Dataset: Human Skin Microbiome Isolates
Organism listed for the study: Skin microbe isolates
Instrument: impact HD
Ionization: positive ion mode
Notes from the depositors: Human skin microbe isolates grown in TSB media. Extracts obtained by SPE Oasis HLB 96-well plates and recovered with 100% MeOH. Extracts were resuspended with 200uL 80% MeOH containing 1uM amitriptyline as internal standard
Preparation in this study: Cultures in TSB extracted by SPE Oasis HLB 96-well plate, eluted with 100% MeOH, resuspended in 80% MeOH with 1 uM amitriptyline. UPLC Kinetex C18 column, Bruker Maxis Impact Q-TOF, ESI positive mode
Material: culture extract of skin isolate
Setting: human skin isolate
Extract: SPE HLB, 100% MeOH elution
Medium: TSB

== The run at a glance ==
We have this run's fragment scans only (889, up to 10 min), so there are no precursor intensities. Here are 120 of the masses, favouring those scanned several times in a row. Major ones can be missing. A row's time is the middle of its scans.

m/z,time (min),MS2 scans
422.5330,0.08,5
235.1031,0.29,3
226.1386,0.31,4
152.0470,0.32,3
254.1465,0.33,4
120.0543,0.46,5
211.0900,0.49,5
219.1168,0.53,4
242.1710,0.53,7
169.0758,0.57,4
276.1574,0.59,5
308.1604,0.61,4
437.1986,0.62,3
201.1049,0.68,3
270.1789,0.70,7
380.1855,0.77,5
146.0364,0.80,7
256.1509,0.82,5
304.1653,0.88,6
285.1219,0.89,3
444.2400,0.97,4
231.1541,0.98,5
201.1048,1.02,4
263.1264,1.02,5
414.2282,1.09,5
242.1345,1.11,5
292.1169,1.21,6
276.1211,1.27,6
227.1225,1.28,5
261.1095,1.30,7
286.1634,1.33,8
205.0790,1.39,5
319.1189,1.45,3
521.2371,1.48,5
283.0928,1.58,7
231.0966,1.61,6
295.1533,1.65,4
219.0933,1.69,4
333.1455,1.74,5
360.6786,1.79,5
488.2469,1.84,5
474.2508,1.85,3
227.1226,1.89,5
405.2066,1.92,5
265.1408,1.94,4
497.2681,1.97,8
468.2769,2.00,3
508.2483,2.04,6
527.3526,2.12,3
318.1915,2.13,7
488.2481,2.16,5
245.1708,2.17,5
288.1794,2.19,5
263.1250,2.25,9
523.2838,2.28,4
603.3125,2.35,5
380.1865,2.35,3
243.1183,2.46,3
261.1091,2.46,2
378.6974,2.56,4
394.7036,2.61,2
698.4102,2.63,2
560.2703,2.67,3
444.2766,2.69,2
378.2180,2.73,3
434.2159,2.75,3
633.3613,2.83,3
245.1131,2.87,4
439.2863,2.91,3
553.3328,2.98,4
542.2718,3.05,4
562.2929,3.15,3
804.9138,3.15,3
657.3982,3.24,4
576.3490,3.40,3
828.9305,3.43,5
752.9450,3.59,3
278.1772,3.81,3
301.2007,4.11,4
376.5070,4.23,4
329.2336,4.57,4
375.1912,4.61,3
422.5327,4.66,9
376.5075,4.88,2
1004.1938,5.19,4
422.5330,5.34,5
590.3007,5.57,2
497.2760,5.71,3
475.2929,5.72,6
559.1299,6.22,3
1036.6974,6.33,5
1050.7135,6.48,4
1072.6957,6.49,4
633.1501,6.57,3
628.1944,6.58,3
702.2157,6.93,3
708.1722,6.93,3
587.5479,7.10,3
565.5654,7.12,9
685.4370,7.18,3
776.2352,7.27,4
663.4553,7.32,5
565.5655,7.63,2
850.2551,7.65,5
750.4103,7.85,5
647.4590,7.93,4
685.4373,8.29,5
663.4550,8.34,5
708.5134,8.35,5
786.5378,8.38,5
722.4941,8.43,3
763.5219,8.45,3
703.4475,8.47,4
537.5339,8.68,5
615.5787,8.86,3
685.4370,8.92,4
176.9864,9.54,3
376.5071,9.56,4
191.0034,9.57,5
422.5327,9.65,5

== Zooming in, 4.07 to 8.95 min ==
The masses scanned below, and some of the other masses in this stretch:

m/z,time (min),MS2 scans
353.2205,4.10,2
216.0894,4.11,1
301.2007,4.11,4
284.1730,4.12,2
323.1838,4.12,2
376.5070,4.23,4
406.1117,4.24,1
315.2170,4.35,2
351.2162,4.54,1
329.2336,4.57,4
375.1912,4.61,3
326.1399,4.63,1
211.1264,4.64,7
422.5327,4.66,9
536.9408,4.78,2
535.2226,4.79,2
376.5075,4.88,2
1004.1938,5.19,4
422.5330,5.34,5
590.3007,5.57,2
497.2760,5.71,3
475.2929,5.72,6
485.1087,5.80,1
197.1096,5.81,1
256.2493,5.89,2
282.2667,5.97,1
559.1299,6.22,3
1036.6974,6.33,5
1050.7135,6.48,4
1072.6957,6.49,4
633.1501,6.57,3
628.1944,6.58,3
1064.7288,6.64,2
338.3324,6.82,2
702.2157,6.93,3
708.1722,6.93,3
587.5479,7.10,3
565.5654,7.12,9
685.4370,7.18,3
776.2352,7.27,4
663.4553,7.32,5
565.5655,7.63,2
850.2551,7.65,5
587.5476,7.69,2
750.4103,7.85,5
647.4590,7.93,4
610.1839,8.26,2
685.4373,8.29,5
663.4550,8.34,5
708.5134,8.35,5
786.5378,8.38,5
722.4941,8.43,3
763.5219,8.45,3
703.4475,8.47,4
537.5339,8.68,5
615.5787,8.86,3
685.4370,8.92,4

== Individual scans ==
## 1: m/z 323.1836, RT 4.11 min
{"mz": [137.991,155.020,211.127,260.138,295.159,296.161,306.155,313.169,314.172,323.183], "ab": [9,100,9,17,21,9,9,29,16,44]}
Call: Tentative formulas, best first: C14H31N2O2S2+, score 0.12.

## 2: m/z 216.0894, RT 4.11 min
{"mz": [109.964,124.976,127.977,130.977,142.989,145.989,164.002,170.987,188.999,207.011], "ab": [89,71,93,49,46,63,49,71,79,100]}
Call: Reads as calcium adduct ion (CaC6H19NO3Na+). Confidence 0.52.

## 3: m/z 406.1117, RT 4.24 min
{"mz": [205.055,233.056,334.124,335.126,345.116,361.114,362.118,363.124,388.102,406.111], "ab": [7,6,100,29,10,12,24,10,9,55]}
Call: Unknown.

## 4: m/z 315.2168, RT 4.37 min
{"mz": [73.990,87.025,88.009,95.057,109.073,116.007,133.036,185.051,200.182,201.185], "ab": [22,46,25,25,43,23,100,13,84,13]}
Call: Unknown.

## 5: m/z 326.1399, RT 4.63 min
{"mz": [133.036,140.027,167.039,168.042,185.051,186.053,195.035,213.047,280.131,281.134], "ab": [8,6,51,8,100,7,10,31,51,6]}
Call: Ion formula probably C19H20NO4+. Some main peaks are unassigned, so the spectrum may be mixed.

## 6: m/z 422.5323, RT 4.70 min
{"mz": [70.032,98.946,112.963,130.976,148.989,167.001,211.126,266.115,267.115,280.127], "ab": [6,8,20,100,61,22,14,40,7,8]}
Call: Likely inorganic or metal-containing ion. This scan alone may not settle the call. Confidence 0.78.

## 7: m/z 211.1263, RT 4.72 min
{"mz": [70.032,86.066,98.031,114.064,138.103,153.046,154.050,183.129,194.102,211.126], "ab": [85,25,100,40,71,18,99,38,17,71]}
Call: Unknown.

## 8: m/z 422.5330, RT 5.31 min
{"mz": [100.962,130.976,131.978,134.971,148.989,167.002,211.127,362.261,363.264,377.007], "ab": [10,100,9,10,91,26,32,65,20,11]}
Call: Likely inorganic or metal-containing ion. Confidence 0.80.

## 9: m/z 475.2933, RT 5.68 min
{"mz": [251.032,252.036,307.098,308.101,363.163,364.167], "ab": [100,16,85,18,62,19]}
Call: Ion formula probably C26H35N8O+. Another ion of the same compound would help confirm this. Some main peaks are unassigned, so the spectrum may be mixed.

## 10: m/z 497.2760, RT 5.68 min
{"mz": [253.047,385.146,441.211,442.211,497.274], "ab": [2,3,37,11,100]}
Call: Ion formula probably C26H34N8NaO+. This scan alone may not settle the call. Confidence 0.78.
Assigned peaks:
  441.211 = C22H26N8NaO+ (loss of C4H8)
  497.274 = C26H34N8NaO+ precursor

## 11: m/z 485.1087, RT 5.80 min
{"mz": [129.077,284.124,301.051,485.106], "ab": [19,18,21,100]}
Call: Likely siloxane background ion. This scan alone may not settle the call. Confidence 0.93.

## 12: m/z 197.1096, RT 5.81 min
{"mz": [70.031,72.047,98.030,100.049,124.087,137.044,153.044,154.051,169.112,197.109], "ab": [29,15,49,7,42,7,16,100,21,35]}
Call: Not annotated.

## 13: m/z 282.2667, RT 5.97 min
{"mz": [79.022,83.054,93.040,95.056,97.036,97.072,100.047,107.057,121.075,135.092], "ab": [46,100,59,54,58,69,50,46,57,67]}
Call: Unassigned.

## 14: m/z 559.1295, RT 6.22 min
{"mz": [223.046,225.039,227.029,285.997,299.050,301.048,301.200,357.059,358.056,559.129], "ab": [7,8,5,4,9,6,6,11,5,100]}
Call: Ion formula probably C26H25ClN6NaO3S+. This scan alone may not settle the call. Confidence 0.69.
Structure candidates for C26H25ClN6O3S [M+Na]+, most likely first:
  N#CCCN(C1CCCC1)S(=O)(=O)c1ccc(Nc2ncc3c(n2)-c2ccc(Cl)cc2NC(=O)C3)cc1, p=0.08
  [C-]#[N+]CCN(C1CCCC1)S(=O)(=O)c1ccc(Nc2ncc3c(n2)-c2ccc(Cl)cc2NC(=O)C3)cc1, p=0.03
  not listed, p=0.89
Assigned peaks:
  223.046 = C6H9ClN6Na+
  285.997 = C9H4ClN6NaO2+•
  357.059 = C22H13O3S+
  559.129 = C26H25ClN6NaO3S+ precursor

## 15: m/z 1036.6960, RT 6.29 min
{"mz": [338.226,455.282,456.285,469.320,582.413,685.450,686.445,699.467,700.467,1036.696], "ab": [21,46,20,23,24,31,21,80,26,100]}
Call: Ion formula probably C53H94N7O13+. Another ion of the same compound would help confirm this. Confidence 0.62.
Assigned peaks:
  455.282 = C17H39N6O8+
  700.467 = C40H64N2O8+•
  1036.696 = C53H94N7O13+ precursor

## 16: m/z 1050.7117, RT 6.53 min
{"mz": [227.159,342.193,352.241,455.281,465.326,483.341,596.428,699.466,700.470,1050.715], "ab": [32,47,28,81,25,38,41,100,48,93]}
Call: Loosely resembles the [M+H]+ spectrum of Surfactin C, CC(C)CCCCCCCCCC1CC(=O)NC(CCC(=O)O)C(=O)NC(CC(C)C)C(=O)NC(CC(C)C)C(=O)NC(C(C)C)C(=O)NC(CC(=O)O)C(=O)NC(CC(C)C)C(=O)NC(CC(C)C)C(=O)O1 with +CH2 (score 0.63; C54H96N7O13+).

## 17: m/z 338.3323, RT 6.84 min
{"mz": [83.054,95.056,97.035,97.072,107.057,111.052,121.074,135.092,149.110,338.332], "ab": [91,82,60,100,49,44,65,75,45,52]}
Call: Unknown.

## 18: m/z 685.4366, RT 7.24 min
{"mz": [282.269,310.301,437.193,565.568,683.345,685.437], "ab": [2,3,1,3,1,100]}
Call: Ion formula probably C37H67O7P2+. This scan alone may not settle the call.

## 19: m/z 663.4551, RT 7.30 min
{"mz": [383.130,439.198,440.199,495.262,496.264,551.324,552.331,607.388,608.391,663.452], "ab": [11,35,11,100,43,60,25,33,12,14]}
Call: The ion is C42H64O4P+. This scan alone may not settle the call.

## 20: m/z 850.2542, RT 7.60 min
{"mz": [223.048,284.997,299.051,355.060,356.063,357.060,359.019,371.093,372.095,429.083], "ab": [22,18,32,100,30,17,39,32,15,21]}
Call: Ion formula probably C42H44NO18+. Another ion of the same compound would help confirm this. Confidence 0.77.
Assigned peaks:
  223.048 = C10H9NO5+•
  284.997 = C6H7NO12+•
  357.060 = C18H13O8+
  429.083 = C21H17O10+

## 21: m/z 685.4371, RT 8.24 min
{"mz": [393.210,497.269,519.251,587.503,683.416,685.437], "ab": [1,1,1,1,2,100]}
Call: The ion is C42H63NaO4P+. Another ion of the same compound would help confirm this.

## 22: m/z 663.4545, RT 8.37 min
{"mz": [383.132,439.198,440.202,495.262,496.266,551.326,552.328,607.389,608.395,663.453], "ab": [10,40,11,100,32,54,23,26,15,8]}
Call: The ion is C42H64O4P+. This scan alone may not settle the call.

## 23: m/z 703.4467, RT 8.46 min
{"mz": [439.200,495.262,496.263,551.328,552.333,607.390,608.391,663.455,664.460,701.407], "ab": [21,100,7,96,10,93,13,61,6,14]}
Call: Ion formula probably C42H65NaO5P+. Confidence 0.87.
Assigned peaks:
  439.200 = C24H33NaO4P+
  663.455 = C42H64O4P+ (loss of HNaO)

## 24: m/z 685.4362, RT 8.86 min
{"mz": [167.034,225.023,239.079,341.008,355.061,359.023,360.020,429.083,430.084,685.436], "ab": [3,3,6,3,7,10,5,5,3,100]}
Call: Ion formula probably C42H63NaO4P+. Another ion of the same compound would help confirm this.

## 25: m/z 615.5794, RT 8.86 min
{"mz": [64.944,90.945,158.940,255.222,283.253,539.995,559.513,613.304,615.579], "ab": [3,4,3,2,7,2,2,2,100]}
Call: Ion formula probably C38H76N2NaO2+. This scan alone may not settle the call.

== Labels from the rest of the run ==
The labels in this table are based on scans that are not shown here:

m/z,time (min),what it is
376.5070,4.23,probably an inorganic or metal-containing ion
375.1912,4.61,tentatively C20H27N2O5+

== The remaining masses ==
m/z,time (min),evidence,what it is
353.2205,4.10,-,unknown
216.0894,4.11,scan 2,probably a calcium adduct ion
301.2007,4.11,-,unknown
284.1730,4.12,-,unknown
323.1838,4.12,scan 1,unknown
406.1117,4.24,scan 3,unknown
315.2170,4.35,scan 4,unknown
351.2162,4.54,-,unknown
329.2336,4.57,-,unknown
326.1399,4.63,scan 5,tentatively C19H20NO4+ (the spectrum may be mixed)
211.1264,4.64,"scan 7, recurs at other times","unknown (perhaps background, or a peak's tail)"
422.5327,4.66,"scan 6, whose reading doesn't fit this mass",unknown
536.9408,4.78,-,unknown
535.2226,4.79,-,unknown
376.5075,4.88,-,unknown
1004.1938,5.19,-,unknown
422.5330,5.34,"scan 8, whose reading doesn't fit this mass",unknown
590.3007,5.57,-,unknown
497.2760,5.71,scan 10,tentatively C26H34N8NaO+
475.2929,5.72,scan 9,tentatively C26H35N8O+ (the spectrum may be mixed)
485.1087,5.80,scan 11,probably a siloxane background ion
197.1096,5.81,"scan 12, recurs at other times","unknown (perhaps background, or a peak's tail)"
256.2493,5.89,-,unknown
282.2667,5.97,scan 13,unknown
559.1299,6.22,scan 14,tentatively C26H25ClN6NaO3S+
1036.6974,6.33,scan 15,tentatively C53H94N7O13+
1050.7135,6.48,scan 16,unknown
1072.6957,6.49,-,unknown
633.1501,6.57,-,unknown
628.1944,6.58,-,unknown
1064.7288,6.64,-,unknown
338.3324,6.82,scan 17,unknown
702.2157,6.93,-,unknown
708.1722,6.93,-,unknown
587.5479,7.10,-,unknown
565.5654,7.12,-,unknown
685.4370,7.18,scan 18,tentatively C37H67O7P2+
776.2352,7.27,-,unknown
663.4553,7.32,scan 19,probably C42H64O4P+
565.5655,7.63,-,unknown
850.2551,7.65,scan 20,tentatively C42H44NO18+
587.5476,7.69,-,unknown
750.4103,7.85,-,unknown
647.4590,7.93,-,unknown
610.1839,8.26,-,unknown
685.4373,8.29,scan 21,probably C42H63NaO4P+
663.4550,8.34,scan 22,probably C42H64O4P+
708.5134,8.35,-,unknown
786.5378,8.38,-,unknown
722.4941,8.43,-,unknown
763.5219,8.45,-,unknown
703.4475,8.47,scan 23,tentatively C42H65NaO5P+
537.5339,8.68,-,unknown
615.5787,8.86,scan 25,tentatively C38H76N2NaO2+
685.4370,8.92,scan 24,tentatively C42H63NaO4P+